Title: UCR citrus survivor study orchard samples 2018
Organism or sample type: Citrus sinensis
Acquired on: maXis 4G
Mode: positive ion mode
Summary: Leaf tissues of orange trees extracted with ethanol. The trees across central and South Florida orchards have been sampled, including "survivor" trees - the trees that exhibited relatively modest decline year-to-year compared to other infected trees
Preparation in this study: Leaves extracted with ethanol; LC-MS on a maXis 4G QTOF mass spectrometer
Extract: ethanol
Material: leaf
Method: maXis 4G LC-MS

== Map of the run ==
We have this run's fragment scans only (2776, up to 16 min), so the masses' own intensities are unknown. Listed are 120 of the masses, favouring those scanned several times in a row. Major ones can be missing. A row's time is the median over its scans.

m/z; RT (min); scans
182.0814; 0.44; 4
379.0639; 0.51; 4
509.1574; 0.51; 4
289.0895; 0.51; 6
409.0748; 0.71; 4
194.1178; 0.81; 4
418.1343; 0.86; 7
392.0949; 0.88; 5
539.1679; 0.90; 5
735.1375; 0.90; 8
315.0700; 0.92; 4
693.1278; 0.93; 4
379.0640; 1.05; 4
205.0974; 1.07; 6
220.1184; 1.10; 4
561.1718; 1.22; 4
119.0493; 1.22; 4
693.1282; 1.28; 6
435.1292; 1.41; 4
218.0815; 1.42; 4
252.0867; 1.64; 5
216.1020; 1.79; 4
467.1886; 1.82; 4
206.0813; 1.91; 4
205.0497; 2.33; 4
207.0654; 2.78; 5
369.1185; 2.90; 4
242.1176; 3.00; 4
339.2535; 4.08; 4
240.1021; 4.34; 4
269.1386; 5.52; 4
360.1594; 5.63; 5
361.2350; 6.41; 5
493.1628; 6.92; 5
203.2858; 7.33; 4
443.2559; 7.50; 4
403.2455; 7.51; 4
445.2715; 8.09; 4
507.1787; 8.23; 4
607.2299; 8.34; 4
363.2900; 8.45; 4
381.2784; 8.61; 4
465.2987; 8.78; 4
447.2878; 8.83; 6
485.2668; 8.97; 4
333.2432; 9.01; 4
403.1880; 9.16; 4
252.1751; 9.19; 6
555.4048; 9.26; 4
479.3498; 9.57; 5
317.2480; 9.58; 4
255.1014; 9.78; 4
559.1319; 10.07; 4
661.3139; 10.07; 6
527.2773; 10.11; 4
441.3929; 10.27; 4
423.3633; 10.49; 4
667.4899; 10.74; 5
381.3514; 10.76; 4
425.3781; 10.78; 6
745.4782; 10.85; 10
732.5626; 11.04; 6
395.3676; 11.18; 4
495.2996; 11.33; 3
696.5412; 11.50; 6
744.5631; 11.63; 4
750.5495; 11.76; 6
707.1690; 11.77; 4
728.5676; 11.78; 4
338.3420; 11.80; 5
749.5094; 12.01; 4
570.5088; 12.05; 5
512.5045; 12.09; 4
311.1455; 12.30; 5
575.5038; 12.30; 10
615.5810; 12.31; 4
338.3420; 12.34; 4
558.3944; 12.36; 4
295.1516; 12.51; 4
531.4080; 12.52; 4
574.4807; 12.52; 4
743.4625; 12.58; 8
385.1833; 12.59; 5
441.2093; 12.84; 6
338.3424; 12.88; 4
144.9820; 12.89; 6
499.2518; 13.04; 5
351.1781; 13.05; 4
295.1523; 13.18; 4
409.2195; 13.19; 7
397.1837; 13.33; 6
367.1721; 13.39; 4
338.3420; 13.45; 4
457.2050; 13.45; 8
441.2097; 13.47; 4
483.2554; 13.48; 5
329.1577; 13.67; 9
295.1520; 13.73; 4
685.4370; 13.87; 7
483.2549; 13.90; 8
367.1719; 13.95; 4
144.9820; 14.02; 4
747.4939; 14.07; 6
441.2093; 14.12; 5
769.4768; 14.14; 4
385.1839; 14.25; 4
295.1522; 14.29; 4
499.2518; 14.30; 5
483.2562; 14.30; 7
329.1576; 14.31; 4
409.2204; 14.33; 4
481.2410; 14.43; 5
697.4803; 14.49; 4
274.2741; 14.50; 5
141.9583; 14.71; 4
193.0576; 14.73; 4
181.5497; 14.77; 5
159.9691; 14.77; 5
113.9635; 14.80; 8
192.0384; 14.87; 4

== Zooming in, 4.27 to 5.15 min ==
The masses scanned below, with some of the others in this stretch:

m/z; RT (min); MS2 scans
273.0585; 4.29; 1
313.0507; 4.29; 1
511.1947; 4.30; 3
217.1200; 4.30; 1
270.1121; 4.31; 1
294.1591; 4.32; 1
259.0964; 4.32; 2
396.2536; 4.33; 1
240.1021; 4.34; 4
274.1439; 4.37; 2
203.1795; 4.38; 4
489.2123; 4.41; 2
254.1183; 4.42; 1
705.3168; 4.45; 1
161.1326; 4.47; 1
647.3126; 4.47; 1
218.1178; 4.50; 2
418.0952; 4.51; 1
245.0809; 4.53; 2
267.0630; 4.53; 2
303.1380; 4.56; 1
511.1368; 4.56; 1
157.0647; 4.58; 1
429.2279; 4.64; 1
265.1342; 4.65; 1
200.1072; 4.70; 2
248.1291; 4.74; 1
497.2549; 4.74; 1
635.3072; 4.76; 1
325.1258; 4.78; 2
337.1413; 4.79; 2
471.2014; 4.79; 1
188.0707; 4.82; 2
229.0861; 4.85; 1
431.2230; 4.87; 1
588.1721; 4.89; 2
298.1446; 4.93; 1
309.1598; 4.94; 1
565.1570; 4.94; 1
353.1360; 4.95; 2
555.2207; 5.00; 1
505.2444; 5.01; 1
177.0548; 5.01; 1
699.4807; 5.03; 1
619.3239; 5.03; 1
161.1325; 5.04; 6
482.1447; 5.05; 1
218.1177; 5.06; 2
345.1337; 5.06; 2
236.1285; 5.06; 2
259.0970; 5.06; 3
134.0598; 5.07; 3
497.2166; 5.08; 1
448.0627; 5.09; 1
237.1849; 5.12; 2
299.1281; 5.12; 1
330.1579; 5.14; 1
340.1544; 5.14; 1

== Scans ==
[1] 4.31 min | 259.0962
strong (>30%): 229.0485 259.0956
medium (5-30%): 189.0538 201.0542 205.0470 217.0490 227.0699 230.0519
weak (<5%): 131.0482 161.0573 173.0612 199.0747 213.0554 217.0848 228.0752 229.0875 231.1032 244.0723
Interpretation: Composition C15H15O4+; not identified further. Likely class: Coumarins and derivatives.
Peak formulas, by exact mass:
  259.0956 = C15H15O4+ (precursor)
  244.0723 = C14H12O4+•
  229.0485 = C13H9O4+ (C2H6 lost)
  227.0699 = C14H11O3+ (CH4O lost)
  217.0848 = C13H13O3+ (C2H2O lost)
  217.0490 = C12H9O4+ (C3H6 lost)
  213.0554 = C13H9O3+ (C2H6O lost)
  201.0542 = C12H9O3+ (C3H6O lost)
  199.0747 = C13H11O2+ (C2H4O2 lost)
  189.0538 = C11H9O3+ (C4H6O lost)
  131.0482 = C9H7O+ (C6H8O3 lost)

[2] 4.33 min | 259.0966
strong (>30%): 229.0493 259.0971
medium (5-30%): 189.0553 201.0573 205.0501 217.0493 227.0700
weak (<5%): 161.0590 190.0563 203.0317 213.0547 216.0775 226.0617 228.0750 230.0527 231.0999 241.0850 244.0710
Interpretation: Composition C15H15O4+; not identified further. Likely class: Coumarins and derivatives.
Peak formulas, by exact mass:
  259.0971 = C15H15O4+ (precursor)
  241.0850 = C15H13O3+ (H2O lost)
  229.0493 = C13H9O4+ (C2H6 lost)
  227.0700 = C14H11O3+ (CH4O lost)
  217.0493 = C12H9O4+ (C3H6 lost)
  213.0547 = C13H9O3+ (C2H6O lost)
  205.0501 = C11H9O4+ (C4H6 lost)
  189.0553 = C11H9O3+ (C4H6O lost)
  161.0590 = C10H9O2+ (C5H6O2 lost)

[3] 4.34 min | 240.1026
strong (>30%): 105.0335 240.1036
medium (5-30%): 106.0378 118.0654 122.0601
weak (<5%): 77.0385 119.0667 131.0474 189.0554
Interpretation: Ion C15H14NO2+, likely [M+H]+ of C15H13NO2; structure open.
Peak formulas, by exact mass:
  240.1036 = C15H14NO2+ (precursor)
  122.0601 = C7H8NO+ (C8H6O lost)
  118.0654 = C8H8N+ (C7H6O2 lost)
  105.0335 = C7H5O+ (C8H9NO lost)
  77.0385 = C6H5+ (C9H9NO2 lost)

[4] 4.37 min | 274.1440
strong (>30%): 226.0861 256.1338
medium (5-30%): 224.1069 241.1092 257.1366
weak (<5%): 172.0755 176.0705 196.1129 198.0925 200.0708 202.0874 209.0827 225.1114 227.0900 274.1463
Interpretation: Ion C16H20NO3+, likely [M+H]+ of C16H19NO3; structure open. Likely class: Quinolines and derivatives.
Ranked candidates for C16H19NO3 [M+H]+:
  COc1c(C=CC(C)(C)O)c(=O)n(C)c2ccccc12 (0.45)
  not listed (0.55)
Peak formulas, by exact mass:
  274.1463 = C16H20NO3+ (precursor)
  256.1338 = C16H18NO2+ (H2O lost)
  226.0861 = C14H12NO2+
  224.1069 = C15H14NO+
  176.0705 = C10H10NO2+ (C6H10O lost)

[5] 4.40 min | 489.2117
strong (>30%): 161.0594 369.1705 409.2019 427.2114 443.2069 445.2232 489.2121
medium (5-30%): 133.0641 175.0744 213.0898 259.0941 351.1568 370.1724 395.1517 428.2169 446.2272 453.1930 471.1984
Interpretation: Ion C26H33O9+, likely [M+H]+ of C26H32O9; structure open.
Peak formulas, by exact mass:
  489.2121 = C26H33O9+ (precursor)
  471.1984 = C26H31O8+ (H2O lost)
  445.2232 = C25H33O7+ (CO2 lost)
  443.2069 = C25H31O7+ (CH2O2 lost)
  427.2114 = C25H31O6+ (CH2O3 lost)
  409.2019 = C25H29O5+ (CH4O4 lost)
  369.1705 = C22H25O5+ (C4H8O4 lost)
  351.1568 = C22H23O4+ (C4H10O5 lost)
  213.0898 = C14H13O2+
  175.0744 = C11H11O2+
  161.0594 = C10H9O2+
  133.0641 = C9H9O+

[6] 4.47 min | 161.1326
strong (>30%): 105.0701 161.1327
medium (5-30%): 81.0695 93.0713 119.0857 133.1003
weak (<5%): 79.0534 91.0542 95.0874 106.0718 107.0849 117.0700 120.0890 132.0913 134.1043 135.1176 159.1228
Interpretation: Composition C12H17+; not identified further.
Peak formulas, by exact mass:
  161.1327 = C12H17+ (precursor)
  133.1003 = C10H13+ (C2H4 lost)
  119.0857 = C9H11+ (C3H6 lost)
  107.0849 = C8H11+ (C4H6 lost)
  105.0701 = C8H9+ (C4H8 lost)
  91.0542 = C7H7+ (C5H10 lost)
  81.0695 = C6H9+ (C6H8 lost)
  79.0534 = C6H7+ (C6H10 lost)

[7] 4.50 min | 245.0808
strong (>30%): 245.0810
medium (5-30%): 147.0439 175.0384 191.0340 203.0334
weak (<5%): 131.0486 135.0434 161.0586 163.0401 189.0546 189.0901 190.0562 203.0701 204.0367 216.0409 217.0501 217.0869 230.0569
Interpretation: Composition C14H13O4+; not identified further. Likely class: Coumarins and derivatives. May be an in-source fragment.
Peak formulas, by exact mass:
  245.0810 = C14H13O4+ (precursor)
  230.0569 = C13H10O4+•
  217.0501 = C12H9O4+ (C2H4 lost)
  216.0409 = C12H8O4+•
  203.0701 = C12H11O3+ (C2H2O lost)
  203.0334 = C11H7O4+ (C3H6 lost)
  191.0340 = C10H7O4+ (C4H6 lost)
  189.0901 = C12H13O2+ (C2O2 lost)
  189.0546 = C11H9O3+ (C3H4O lost)
  175.0384 = C10H7O3+ (C4H6O lost)
  161.0586 = C10H9O2+ (C4H4O2 lost)
  147.0439 = C9H7O2+ (C5H6O2 lost)
  135.0434 = C8H7O2+ (C6H6O2 lost)
  131.0486 = C9H7O+ (C5H6O3 lost)

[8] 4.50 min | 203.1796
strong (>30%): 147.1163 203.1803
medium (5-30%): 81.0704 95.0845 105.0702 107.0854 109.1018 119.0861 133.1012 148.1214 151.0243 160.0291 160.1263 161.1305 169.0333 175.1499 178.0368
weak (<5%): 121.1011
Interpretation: Composition C15H23+; not identified further.
Peak formulas, by exact mass:
  203.1803 = C15H23+ (precursor)
  147.1163 = C11H15+ (C4H8 lost)
  133.1012 = C10H13+ (C5H10 lost)
  121.1011 = C9H13+ (C6H10 lost)
  119.0861 = C9H11+ (C6H12 lost)
  109.1018 = C8H13+ (C7H10 lost)
  107.0854 = C8H11+ (C7H12 lost)
  105.0702 = C8H9+ (C7H14 lost)
  95.0845 = C7H11+ (C8H12 lost)
  81.0704 = C6H9+ (C9H14 lost)

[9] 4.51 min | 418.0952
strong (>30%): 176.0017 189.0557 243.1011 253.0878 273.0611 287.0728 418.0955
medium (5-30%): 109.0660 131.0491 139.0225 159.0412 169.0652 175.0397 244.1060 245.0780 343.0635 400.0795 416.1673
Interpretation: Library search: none. No confident formula. Precursor loses C2H5NO2 to 343.0635.

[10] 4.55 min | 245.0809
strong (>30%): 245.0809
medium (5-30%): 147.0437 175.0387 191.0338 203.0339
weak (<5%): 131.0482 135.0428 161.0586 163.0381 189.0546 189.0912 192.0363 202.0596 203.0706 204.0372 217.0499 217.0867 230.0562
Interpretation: Composition C14H13O4+; not identified further. Likely class: Coumarins and derivatives. May be an in-source fragment.
Peak formulas, by exact mass:
  245.0809 = C14H13O4+ (precursor)
  230.0562 = C13H10O4+•
  217.0867 = C13H13O3+ (CO lost)
  217.0499 = C12H9O4+ (C2H4 lost)
  203.0706 = C12H11O3+ (C2H2O lost)
  203.0339 = C11H7O4+ (C3H6 lost)
  191.0338 = C10H7O4+ (C4H6 lost)
  189.0912 = C12H13O2+ (C2O2 lost)
  189.0546 = C11H9O3+ (C3H4O lost)
  175.0387 = C10H7O3+ (C4H6O lost)
  163.0381 = C9H7O3+ (C5H6O lost)
  161.0586 = C10H9O2+ (C4H4O2 lost)
  147.0437 = C9H7O2+ (C5H6O2 lost)
  131.0482 = C9H7O+ (C5H6O3 lost)

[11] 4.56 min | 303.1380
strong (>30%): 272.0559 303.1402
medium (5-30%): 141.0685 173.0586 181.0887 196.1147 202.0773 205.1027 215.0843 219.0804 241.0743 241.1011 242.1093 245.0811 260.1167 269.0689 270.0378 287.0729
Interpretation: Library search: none. No confident formula.

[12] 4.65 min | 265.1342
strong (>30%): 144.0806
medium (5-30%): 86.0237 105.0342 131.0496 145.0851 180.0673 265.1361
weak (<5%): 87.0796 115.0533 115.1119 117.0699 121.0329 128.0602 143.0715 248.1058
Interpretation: Composition C17H17N2O+; not identified further. Likely class: Indoles and derivatives.
Peak formulas, by exact mass:
  265.1361 = C17H17N2O+ (precursor)
  248.1058 = C17H14NO+ (NH3 lost)
  180.0673 = C12H8N2+•
  144.0806 = C10H10N+ (C7H7NO lost)
  131.0496 = C9H7O+ (C8H10N2 lost)
  105.0342 = C7H5O+ (C10H12N2 lost)

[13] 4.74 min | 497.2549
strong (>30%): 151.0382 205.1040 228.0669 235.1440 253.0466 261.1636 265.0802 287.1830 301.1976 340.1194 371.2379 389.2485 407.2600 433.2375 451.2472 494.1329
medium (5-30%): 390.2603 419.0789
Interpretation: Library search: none. No confident formula. Precursor loses CH2O2 to 451.2472, CH2O2 + H2O to 433.2375.

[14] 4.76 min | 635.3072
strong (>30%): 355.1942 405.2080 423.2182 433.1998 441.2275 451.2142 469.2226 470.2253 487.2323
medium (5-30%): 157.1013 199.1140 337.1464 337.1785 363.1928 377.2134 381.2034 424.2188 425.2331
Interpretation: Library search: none. No confident formula. Fragments with one fitting formula: 157.1013 C12H13+.

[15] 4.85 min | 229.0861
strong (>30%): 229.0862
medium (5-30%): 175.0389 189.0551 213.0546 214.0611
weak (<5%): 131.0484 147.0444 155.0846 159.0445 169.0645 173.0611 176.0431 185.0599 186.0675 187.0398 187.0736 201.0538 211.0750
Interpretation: Ion C14H13O3+, likely [M+H]+ of C14H12O3; structure open.
Ranked candidates for C14H12O3 [M+H]+:
  Seselin, CC1(C)C=Cc2c(ccc3ccc(=O)oc23)O1 (0.19)
  Xanthyletin, CC1(C)C=Cc2cc3ccc(=O)oc3cc2O1 (0.11)
  not listed (0.70)
Peak formulas, by exact mass:
  229.0862 = C14H13O3+ (precursor)
  214.0611 = C13H10O3+•
  213.0546 = C13H9O3+ (CH4 lost)
  211.0750 = C14H11O2+ (H2O lost)
  201.0538 = C12H9O3+ (C2H4 lost)
  189.0551 = C11H9O3+ (C3H4 lost)
  186.0675 = C12H10O2+•
  185.0599 = C12H9O2+ (C2H4O lost)
  175.0389 = C10H7O3+ (C4H6 lost)
  169.0645 = C12H9O+ (C2H4O2 lost)
  159.0445 = C10H7O2+ (C4H6O lost)
  155.0846 = C12H11+ (C2H2O3 lost)
  147.0444 = C9H7O2+ (C5H6O lost)
  131.0484 = C9H7O+ (C5H6O2 lost)

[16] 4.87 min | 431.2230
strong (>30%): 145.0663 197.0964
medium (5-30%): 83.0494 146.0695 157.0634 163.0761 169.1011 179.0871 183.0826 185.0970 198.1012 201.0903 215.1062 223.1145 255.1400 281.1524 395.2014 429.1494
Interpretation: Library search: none. No confident formula. Fragments with one fitting formula: 169.1011 C13H13+, 83.0494 C5H7O+.

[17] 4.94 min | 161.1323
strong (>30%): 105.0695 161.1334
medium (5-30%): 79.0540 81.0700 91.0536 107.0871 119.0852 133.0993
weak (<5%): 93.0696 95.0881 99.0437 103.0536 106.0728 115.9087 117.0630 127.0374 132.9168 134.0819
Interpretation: Composition C12H17+; not identified further.
Peak formulas, by exact mass:
  161.1334 = C12H17+ (precursor)
  119.0852 = C9H11+ (C3H6 lost)
  105.0695 = C8H9+ (C4H8 lost)
  103.0536 = C8H7+ (C4H10 lost)
  93.0696 = C7H9+ (C5H8 lost)
  91.0536 = C7H7+ (C5H10 lost)
  81.0700 = C6H9+ (C6H8 lost)
  79.0540 = C6H7+ (C6H10 lost)

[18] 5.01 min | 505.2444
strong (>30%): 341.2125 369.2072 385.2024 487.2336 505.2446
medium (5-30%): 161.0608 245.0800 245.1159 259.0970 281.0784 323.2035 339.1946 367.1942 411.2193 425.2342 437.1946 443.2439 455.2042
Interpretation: Ion C27H37O9+, likely [M+H]+ of C27H36O9; structure open.
Peak formulas, by exact mass:
  505.2446 = C27H37O9+ (precursor)
  487.2336 = C27H35O8+ (H2O lost)
  455.2042 = C26H31O7+
  443.2439 = C26H35O6+ (CH2O3 lost)
  437.1946 = C26H29O6+
  385.2024 = C23H29O5+ (C4H8O4 lost)
  369.2072 = C23H29O4+ (C4H8O5 lost)
  367.1942 = C16H31O9+ (C11H6 lost)
  339.1946 = C22H27O3+ (C5H10O6 lost)
  259.0970 = C15H15O4+
  245.1159 = C15H17O3+
  245.0800 = C14H13O4+

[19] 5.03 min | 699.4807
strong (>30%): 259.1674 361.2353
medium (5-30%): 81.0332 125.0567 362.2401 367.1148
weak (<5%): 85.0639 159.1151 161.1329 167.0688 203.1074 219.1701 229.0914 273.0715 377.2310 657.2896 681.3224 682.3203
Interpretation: Tentative composition C40H68NaO8+.
Peak formulas, by exact mass:
  259.1674 = C15H24NaO2+
  125.0567 = C5H10NaO2+
  81.0332 = C5H5O+

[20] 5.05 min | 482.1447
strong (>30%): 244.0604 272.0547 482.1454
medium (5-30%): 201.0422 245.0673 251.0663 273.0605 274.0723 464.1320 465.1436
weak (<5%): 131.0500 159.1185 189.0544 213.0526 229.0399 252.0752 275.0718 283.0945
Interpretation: Ion C25H24NO9+, likely [M+H]+ of C25H23NO9; structure open.
Peak formulas, by exact mass:
  482.1454 = C25H24NO9+ (precursor)
  464.1320 = C25H22NO8+ (H2O lost)
  272.0547 = C14H10NO5+
  244.0604 = C13H10NO4+

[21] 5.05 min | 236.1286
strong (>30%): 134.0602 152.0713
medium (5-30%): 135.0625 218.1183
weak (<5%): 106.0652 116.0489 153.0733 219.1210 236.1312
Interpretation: Ion C13H18NO3+, likely [M+H]+ of C13H17NO3; structure open. Likely class: Benzene and substituted derivatives.
Ranked candidates for C13H17NO3 [M+H]+:
  2-[methyl(pentanoyl)amino]benzoic acid, CCCCC(=O)N(C)c1ccccc1C(=O)O (0.08)
  2-[methyl(3-methylbutanoyl)amino]benzoic acid, CC(C)CC(=O)N(C)c1ccccc1C(=O)O (0.07)
  not listed (0.85)
Peak formulas, by exact mass:
  218.1183 = C13H16NO2+ (H2O lost)
  152.0713 = C8H10NO2+ (C5H8O lost)
  134.0602 = C8H8NO+ (C5H10O2 lost)

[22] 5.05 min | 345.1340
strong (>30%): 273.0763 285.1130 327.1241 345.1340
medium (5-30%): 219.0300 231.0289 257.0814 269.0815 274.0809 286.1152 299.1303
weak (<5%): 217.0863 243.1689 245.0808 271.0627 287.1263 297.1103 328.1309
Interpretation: Ion C19H21O6+, likely [M+H]+ of C19H20O6; structure open. Likely class: Coumarins and derivatives.
Peak formulas, by exact mass:
  345.1340 = C19H21O6+ (precursor)
  297.1103 = C18H17O4+ (CH4O2 lost)
  287.1263 = C17H19O4+ (C2H2O2 lost)
  285.1130 = C17H17O4+ (C2H4O2 lost)
  273.0763 = C15H13O5+ (C4H8O lost)
  269.0815 = C16H13O4+ (C3H8O2 lost)
  257.0814 = C15H13O4+ (C4H8O2 lost)
  245.0808 = C14H13O4+ (C5H8O2 lost)
  231.0289 = C12H7O5+ (C7H14O lost)
  217.0863 = C13H13O3+ (C6H8O3 lost)

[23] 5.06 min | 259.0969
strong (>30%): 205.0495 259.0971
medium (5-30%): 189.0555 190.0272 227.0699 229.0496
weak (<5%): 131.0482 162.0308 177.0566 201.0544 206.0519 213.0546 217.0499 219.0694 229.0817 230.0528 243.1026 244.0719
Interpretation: Composition C15H15O4+; not identified further.
Peak formulas, by exact mass:
  259.0971 = C15H15O4+ (precursor)
  229.0496 = C13H9O4+ (C2H6 lost)
  227.0699 = C14H11O3+ (CH4O lost)
  217.0499 = C12H9O4+ (C3H6 lost)
  213.0546 = C13H9O3+ (C2H6O lost)
  205.0495 = C11H9O4+ (C4H6 lost)
  201.0544 = C12H9O3+ (C3H6O lost)

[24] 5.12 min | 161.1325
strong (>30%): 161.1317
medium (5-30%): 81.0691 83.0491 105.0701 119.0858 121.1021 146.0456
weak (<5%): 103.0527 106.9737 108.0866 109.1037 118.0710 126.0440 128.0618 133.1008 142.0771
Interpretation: Composition C12H17+; not identified further.
Peak formulas, by exact mass:
  161.1317 = C12H17+ (precursor)
  133.1008 = C10H13+ (C2H4 lost)
  119.0858 = C9H11+ (C3H6 lost)
  105.0701 = C8H9+ (C4H8 lost)
  81.0691 = C6H9+ (C6H8 lost)

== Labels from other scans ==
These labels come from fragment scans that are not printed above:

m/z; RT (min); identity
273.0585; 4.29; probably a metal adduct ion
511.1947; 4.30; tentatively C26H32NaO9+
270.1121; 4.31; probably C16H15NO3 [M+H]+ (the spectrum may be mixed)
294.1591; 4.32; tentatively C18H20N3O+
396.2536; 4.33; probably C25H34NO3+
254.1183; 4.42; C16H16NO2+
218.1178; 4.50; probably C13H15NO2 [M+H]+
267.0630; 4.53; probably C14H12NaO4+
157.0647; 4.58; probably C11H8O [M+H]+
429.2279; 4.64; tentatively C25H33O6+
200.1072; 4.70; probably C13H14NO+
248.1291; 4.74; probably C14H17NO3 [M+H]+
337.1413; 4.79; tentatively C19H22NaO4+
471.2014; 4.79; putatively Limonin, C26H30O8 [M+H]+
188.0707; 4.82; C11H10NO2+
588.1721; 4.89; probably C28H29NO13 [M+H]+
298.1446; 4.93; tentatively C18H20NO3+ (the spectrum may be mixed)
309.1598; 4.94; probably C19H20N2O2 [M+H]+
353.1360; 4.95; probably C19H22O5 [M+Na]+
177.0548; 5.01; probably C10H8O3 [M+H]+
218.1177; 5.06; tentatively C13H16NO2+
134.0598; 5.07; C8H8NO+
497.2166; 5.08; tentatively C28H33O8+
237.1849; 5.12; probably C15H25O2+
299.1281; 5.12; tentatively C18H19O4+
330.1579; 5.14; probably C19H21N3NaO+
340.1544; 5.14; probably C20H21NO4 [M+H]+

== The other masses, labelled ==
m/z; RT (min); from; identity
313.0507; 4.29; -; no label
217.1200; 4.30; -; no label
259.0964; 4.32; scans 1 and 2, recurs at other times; C15H15O4+ (perhaps background, or a peak's tail)
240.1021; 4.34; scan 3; probably C15H13NO2 [M+H]+
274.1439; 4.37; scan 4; probably C16H19NO3 [M+H]+
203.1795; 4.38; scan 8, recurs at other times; C15H23+ (perhaps background, or a peak's tail)
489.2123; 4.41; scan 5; probably C26H32O9 [M+H]+
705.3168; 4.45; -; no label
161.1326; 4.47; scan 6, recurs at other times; C12H17+ (perhaps background, or a peak's tail)
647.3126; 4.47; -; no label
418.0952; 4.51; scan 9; no label
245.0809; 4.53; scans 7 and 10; C14H13O4+
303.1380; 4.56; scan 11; no label
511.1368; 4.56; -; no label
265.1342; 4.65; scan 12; C17H17N2O+
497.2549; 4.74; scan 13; no label
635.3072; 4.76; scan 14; no label
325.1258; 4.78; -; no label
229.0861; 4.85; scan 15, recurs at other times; probably C14H12O3 [M+H]+ (perhaps background, or a peak's tail)
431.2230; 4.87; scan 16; no label
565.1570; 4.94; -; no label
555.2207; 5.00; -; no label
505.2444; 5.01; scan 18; probably C27H36O9 [M+H]+
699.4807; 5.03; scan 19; tentatively C40H68NaO8+
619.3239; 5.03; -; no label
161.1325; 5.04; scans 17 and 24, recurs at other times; C12H17+ (perhaps background, or a peak's tail)
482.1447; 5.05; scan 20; probably C25H23NO9 [M+H]+
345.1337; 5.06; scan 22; probably C19H20O6 [M+H]+
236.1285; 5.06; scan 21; probably C13H17NO3 [M+H]+
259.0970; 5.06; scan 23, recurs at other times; C15H15O4+ (perhaps background, or a peak's tail)
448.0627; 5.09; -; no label